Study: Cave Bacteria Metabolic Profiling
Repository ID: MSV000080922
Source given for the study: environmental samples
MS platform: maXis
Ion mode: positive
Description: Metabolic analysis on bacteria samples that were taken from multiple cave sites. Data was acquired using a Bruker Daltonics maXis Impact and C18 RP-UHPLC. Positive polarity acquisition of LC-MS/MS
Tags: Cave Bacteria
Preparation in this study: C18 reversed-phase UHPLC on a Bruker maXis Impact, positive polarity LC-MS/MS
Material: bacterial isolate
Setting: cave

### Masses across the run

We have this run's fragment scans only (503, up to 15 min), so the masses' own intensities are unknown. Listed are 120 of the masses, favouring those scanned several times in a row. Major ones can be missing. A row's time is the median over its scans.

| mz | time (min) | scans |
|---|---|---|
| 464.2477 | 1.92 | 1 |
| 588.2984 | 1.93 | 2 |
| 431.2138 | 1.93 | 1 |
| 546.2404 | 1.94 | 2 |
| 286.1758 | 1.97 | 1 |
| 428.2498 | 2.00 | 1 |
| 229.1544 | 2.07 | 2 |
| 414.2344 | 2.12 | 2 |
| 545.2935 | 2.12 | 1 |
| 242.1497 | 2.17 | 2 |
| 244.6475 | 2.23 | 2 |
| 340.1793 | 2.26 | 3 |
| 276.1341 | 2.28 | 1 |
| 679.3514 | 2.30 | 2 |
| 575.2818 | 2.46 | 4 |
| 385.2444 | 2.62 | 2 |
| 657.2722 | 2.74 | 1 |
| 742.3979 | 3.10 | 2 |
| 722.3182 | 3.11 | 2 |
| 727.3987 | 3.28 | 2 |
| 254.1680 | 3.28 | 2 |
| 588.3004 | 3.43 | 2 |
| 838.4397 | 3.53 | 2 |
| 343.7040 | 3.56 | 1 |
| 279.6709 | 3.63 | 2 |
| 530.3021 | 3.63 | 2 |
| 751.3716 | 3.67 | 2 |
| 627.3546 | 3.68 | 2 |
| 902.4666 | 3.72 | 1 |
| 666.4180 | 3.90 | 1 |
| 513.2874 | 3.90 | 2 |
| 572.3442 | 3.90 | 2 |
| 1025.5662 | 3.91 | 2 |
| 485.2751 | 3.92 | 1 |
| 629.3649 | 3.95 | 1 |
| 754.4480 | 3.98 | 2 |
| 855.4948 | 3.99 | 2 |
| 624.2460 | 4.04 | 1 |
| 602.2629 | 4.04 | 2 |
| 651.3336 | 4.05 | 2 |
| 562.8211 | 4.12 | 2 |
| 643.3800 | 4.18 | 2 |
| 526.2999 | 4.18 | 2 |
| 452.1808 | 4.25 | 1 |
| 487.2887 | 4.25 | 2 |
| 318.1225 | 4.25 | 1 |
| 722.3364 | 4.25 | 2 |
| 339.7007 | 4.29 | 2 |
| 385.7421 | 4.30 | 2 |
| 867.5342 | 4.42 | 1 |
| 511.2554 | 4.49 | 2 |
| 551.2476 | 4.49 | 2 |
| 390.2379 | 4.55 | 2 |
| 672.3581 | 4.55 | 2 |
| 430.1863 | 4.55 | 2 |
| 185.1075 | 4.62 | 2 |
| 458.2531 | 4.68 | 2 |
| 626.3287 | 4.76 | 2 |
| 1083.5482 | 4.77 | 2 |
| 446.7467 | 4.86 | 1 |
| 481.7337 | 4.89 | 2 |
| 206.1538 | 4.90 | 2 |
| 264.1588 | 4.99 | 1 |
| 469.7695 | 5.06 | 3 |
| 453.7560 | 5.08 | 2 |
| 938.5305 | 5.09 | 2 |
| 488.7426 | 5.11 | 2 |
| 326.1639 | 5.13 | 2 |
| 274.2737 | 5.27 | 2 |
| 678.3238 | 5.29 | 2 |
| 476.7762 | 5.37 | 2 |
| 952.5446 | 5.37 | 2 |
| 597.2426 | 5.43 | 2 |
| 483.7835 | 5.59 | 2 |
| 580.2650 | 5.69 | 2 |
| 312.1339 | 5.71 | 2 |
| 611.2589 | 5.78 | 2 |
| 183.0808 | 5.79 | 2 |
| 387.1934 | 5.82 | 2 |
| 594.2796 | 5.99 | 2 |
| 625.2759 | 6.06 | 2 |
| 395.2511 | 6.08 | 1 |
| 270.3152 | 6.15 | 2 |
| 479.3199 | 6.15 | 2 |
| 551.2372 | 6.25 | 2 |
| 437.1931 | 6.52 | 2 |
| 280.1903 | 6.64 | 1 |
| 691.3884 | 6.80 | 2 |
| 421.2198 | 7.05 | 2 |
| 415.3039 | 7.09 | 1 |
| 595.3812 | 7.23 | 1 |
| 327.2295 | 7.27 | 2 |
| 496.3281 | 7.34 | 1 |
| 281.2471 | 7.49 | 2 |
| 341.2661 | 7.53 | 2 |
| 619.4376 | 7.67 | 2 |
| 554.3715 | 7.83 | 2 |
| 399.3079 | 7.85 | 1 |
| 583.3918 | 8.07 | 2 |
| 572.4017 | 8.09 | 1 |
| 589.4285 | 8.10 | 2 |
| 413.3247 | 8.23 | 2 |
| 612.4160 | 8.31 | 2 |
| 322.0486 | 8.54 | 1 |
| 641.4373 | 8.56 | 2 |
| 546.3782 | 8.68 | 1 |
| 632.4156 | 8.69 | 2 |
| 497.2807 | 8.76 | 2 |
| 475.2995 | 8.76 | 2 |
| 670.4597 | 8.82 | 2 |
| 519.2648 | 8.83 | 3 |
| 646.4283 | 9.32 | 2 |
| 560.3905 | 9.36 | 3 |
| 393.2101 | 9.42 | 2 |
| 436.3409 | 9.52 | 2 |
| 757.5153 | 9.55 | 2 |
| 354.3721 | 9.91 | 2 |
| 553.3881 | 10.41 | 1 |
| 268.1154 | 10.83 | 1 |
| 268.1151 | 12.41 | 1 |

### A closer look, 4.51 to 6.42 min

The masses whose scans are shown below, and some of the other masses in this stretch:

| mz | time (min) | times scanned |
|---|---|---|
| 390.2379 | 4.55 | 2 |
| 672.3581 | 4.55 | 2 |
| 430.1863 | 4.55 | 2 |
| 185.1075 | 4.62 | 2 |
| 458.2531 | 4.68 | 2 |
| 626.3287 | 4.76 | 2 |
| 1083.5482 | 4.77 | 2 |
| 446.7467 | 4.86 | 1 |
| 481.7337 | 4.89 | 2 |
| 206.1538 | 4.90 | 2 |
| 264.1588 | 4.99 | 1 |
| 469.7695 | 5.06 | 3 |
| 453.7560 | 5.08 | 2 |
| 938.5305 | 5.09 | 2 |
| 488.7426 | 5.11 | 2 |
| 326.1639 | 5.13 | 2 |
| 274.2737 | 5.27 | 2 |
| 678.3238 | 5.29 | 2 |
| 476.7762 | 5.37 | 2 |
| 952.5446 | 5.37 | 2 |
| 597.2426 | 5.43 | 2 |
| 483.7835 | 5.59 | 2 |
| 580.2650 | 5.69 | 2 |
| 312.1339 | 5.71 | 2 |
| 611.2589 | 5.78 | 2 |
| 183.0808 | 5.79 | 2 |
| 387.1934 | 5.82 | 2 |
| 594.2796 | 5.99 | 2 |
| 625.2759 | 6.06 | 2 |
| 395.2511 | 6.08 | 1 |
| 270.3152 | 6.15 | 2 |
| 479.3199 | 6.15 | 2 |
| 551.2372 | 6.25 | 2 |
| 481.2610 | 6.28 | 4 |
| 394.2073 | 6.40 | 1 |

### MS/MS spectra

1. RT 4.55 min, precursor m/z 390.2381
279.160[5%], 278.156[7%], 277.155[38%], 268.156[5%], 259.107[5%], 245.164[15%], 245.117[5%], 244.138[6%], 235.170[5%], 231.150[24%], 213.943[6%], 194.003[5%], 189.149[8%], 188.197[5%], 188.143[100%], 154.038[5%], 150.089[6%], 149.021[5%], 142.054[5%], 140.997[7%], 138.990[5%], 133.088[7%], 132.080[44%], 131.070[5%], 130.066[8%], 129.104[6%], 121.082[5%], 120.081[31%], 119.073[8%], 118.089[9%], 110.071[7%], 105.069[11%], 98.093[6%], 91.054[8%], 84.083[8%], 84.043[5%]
Tentative composition C21H32N3O4+. (p = 0.78).
Annotated peaks:
84.043 C4H6NO+
91.054 C7H7+
105.069 C8H9+
110.071 C5H8N3+
120.081 C8H10N+
129.104 C6H13N2O+
130.066 C9H8N+
131.070 C6H11O3+
132.080 C9H10N+
188.143 C13H18N+
231.150 C14H19N2O+
235.170 C15H23O2+
245.117 C15H17O3+
245.164 C15H21N2O+
259.107 C14H15N2O3+
268.156 C14H22NO4+
277.155 C15H21N2O3+

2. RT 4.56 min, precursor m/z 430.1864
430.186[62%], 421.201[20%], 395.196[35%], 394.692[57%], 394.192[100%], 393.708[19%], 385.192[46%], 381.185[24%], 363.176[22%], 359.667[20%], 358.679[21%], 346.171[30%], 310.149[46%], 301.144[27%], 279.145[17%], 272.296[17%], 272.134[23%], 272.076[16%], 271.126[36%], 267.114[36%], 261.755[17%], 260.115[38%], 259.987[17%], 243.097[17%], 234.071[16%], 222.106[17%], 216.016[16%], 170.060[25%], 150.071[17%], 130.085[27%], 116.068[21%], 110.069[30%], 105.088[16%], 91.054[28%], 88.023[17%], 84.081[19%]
Losses from the precursor: C5H7NO3 to 301.144. By mass alone: 84.081 C5H10N+. Formula: undetermined. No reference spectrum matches.

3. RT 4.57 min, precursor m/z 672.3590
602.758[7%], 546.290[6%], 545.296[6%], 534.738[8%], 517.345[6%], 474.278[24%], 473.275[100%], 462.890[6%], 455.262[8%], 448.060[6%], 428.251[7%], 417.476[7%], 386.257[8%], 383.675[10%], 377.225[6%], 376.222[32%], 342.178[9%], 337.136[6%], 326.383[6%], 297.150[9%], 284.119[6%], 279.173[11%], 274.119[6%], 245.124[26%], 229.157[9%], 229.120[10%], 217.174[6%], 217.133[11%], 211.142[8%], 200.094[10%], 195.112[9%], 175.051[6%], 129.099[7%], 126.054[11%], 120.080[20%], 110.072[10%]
Tentative formulas, best first: C33H54NO13+, score 0.13. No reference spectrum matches.

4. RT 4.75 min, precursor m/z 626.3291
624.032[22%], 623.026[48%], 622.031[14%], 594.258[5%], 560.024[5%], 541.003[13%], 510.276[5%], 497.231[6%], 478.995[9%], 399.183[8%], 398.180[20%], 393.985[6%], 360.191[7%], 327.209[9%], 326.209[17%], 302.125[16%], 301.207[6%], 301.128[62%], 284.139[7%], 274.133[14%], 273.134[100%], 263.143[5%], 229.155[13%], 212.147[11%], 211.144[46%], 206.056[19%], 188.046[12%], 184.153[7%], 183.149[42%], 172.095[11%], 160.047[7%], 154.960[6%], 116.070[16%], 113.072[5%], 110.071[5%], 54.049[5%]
Ion C31H44N7O7+, likely [M+H]+ of C31H43N7O7; structure open. This scan alone may not settle the call. (p = 0.79).
Annotated peaks:
110.071 C5H8N3+
113.072 C5H9N2O+
183.149 C10H19N2O+
188.046 C9H6N3O2+
206.056 C9H8N3O3+
211.144 C11H19N2O2+
229.155 C11H21N2O3+
510.276 C27H36N5O5+

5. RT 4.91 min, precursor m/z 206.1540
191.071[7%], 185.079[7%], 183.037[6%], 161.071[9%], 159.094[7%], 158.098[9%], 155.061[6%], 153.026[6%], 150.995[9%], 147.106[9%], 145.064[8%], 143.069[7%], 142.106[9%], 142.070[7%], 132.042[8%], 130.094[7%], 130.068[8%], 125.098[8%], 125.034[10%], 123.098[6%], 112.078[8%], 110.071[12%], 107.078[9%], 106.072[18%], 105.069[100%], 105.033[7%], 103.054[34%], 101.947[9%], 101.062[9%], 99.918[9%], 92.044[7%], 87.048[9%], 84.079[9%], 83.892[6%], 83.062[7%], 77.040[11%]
Tentative composition C13H20NO+. (p = 0.83).
Annotated peaks:
77.040 C6H5+
84.079 C5H10N+
103.054 C8H7+
105.033 C7H5O+
105.069 C8H9+
125.098 C8H13O+ (loss of C5H7N)
158.098 C11H12N+

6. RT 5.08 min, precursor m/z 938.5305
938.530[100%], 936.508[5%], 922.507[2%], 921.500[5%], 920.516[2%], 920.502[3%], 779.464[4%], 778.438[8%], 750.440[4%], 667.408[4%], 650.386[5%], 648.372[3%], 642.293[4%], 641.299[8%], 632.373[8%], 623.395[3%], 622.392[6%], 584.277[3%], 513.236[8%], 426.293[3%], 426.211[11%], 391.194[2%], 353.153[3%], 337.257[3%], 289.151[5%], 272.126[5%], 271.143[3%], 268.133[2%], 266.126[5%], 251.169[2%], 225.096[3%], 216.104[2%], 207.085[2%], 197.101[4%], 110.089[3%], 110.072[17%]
Ion C42H72N11O13+, likely [M+H]+ of C42H71N11O13; structure open. (p = 0.79).
Annotated peaks:
110.072 C5H8N3+
920.516 C42H70N11O12+ (loss of H2O)
921.500 C42H69N10O13+ (loss of NH3)
922.507 C41H68N11O13+ (loss of CH4)
938.530 precursor
Ranked candidates for C42H71N11O13 [M+H]+:
CCCCCCCCCCCCCC(=O)NC(CO)C(=O)NCC(=O)NC(C)C(=O)NC(CO)C(=O)NC(Cc1cnc[nH]1)C(=O)NC(CCC(N)=O)C(=O)NC(CCC(N)=O)C(=O)OC (in silico), p=0.10
other, p=0.90

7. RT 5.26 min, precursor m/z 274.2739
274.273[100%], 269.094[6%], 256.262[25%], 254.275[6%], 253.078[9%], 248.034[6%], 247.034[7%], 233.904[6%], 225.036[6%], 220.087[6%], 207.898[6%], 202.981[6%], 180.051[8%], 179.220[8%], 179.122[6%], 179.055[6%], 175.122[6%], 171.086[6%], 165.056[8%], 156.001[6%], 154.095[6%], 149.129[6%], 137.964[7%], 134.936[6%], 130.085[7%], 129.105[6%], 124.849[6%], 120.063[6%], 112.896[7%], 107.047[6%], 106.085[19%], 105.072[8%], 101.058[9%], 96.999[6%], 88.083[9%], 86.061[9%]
Tentative composition C16H36NO2+.

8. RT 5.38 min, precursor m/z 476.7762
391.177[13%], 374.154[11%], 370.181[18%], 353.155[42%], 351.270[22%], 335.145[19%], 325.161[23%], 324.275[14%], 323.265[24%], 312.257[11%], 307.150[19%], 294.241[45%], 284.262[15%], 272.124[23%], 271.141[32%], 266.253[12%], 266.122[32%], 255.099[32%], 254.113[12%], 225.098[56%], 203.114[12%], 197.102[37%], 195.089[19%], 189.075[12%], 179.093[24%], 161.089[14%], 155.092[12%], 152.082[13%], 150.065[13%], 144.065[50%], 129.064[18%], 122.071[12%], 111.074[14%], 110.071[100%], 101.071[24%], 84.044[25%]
By mass alone: 101.071 C4H9N2O+. Formula: undetermined. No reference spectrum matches.

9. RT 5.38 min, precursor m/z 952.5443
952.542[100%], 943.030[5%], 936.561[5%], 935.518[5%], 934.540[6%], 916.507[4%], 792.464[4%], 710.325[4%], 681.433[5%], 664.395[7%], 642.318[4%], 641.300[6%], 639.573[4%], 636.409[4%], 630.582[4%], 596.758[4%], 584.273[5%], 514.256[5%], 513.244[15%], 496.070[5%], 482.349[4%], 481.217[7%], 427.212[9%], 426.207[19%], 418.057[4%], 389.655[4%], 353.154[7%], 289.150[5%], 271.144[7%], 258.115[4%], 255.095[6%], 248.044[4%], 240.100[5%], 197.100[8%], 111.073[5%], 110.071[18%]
Losses from the precursor: NH3 to 935.518, H2O to 934.540. Formula: undetermined. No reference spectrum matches.

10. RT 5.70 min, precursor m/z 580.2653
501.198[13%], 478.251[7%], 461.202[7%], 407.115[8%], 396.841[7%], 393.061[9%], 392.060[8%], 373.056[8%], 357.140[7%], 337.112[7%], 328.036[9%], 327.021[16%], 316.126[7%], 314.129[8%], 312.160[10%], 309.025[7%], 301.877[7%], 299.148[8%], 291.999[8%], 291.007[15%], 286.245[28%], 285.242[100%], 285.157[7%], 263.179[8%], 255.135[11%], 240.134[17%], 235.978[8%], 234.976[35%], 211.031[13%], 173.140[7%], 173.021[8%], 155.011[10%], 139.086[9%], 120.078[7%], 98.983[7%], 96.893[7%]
Ion C22H48NO12P2+, likely [M+H]+ of C22H47NO12P2; structure open. This scan alone may not settle the call. (p = 0.84).
Annotated peaks:
98.983 H4O4P+
155.011 C3H8O5P+
173.021 C3H10O6P+
234.976 C3H9O8P2+
240.134 C9H23NO4P+
255.135 C10H24O5P+
285.242 C17H33O3+
299.148 C15H23O6+
327.021 C6H17O11P2+
Ranked candidates for C22H47NO12P2 [M+H]+:
CCCCCCCCCCCCCC(=O)OCC(O)COP(=O)(O)OCC(O)COP(=O)(O)OCCN (in silico), p=0.11
CCCCCCCCCCCCCC(=O)OC(CO)COP(=O)(O)OCC(O)COP(=O)(O)OCCN (in silico), p=0.06
other, p=0.83

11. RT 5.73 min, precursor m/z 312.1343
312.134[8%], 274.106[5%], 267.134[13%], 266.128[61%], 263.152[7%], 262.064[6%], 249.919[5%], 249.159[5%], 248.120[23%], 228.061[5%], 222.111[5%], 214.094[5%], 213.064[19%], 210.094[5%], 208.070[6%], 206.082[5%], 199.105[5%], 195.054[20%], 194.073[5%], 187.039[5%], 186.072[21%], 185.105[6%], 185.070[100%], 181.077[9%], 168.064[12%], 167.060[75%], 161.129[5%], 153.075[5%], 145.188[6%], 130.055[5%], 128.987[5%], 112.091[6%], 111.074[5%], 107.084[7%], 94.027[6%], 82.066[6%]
[M+H]+ of C17H17N3O3; best candidate, uncertain: CC(C)C(NC(=O)c1cc2c(cn1)[nH]c1ccccc12)C(=O)O. (p = 0.55).
Annotated peaks:
82.066 C5H8N+
107.084 C8H11+
167.060 C11H7N2+
181.077 C12H9N2+
185.070 C11H9N2O+
187.039 C11H7O3+
195.054 C12H7N2O+
206.082 C11H12NO3+
208.070 C9H10N3O3+
210.094 C14H12NO+
213.064 C12H9N2O2+ (loss of C5H9NO)
248.120 C16H14N3+ (loss of CH2O2 + H2O)
266.128 C16H16N3O+ (loss of CH2O2)
312.134 precursor
Ranked candidates for C17H17N3O3 [M+H]+:
CC(C)C(NC(=O)c1cc2c(cn1)[nH]c1ccccc12)C(=O)O, p=0.55
CC(C)C(NC(=O)c1nccc2c1[nH]c1ccccc12)C(=O)O (in silico), p=0.05
other, p=0.40

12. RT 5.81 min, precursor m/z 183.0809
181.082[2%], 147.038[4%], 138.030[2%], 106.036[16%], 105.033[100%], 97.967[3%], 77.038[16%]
Likely Benzophenone, O=C(c1ccccc1)c1ccccc1 (C13H10O, [M+H]+). (p = 0.85).
Annotated peaks:
77.038 C6H5+ phenyl
105.033 C7H5O+ benzoyl
Ranked candidates for C13H10O [M+H]+:
Benzophenone, O=C(c1ccccc1)c1ccccc1, p=0.85
other, p=0.15

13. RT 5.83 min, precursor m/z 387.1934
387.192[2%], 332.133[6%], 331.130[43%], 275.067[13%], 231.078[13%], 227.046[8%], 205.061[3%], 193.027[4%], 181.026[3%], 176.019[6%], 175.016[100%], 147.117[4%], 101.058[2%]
Tentative composition C19H32O6P+. (p = 0.66).
Annotated peaks:
147.117 C11H15+
175.016 C6H8O4P+
227.046 C10H12O4P+
231.078 C10H16O4P+
275.067 C11H16O6P+
331.130 C15H24O6P+ (loss of C4H8)
387.192 precursor
Ranked candidates for C19H31O6P [M+H]+:
CC(C)(C)c1ccc(OP2(=O)OCC(CO)(CO)CO2)c(C(C)(C)C)c1 (in silico), p=0.18
other, p=0.82

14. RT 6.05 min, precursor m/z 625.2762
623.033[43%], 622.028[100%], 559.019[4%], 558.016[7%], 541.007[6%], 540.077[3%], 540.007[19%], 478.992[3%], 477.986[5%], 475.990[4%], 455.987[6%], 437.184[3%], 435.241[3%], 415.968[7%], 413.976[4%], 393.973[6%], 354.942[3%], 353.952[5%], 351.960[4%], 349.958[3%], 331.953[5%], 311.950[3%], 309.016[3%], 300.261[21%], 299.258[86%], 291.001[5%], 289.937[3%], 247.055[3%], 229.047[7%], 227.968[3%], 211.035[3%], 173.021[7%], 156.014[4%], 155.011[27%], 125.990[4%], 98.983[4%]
Ion C24H51O14P2+, likely [M+H]+ of C24H50O14P2; structure open. Some main peaks are unassigned, so the spectrum may be mixed.

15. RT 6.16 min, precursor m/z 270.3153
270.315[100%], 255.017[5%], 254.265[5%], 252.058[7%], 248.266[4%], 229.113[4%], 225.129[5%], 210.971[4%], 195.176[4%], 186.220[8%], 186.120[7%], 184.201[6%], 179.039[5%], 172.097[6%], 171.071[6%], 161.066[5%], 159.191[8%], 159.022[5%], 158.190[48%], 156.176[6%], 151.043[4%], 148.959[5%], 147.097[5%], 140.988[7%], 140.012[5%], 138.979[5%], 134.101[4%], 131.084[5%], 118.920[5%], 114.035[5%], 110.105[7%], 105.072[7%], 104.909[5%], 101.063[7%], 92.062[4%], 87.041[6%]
Tentative composition C18H40N+.

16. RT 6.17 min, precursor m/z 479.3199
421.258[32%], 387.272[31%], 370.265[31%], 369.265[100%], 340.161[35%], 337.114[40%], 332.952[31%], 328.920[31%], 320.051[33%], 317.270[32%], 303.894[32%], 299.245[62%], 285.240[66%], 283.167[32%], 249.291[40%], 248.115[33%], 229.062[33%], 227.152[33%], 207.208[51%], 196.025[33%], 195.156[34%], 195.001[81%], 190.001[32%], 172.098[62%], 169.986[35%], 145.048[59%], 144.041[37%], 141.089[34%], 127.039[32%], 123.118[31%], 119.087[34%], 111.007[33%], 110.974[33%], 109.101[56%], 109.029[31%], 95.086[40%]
Tentative composition C24H47O9+. This scan alone may not settle the call. Some main peaks are unassigned, so the spectrum may be mixed.

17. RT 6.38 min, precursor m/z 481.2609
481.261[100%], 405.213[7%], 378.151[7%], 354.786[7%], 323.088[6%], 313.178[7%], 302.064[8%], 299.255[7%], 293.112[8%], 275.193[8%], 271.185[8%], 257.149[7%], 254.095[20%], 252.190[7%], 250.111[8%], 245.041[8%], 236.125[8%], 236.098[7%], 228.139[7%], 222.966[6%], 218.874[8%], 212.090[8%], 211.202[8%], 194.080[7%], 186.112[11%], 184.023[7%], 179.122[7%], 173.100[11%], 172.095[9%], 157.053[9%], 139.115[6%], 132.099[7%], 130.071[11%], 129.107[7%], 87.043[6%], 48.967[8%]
Tentative composition C22H42O9P+. This ion alone may not settle the call.

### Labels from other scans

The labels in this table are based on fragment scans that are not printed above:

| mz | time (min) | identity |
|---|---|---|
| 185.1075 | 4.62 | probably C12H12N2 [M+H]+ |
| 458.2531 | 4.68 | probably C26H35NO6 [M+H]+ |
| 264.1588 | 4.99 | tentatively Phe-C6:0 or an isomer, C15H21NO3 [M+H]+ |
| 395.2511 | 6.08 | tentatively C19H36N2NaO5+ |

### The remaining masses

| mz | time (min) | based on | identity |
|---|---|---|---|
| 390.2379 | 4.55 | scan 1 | tentatively C21H32N3O4+ |
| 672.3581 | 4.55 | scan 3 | unassigned |
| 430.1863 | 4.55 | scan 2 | unassigned |
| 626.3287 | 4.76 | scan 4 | probably C31H43N7O7 [M+H]+ |
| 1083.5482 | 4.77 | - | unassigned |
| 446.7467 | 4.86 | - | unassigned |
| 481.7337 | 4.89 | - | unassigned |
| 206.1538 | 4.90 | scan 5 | tentatively C13H20NO+ |
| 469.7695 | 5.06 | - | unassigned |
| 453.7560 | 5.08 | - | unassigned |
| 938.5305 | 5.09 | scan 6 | probably C42H71N11O13 [M+H]+ |
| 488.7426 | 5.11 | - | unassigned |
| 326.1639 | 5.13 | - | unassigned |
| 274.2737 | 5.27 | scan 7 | tentatively C16H36NO2+ |
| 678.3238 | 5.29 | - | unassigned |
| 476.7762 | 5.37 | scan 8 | unassigned |
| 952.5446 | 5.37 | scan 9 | unassigned |
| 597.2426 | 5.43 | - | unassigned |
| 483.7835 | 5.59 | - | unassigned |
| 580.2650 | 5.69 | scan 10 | probably C22H47NO12P2 [M+H]+ |
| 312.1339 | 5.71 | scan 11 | tentatively CC(C)C(NC(=O)c1cc2c(cn1)[nH]c1ccccc12)C(=O)O, C17H17N3O3 [M+H]+ |
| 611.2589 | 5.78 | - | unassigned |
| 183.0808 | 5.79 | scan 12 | likely Benzophenone, C13H10O [M+H]+, usually a lab contaminant |
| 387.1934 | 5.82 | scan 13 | tentatively C19H32O6P+ |
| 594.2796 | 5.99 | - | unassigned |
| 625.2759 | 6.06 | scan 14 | probably C24H50O14P2 [M+H]+ (the spectrum may be mixed) |
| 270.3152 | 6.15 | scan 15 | tentatively C18H40N+ |
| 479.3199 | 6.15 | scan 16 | tentatively C24H47O9+ (the spectrum may be mixed) |
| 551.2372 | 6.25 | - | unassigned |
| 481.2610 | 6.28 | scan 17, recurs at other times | tentatively C22H42O9P+ (perhaps background, or a peak's tail) |
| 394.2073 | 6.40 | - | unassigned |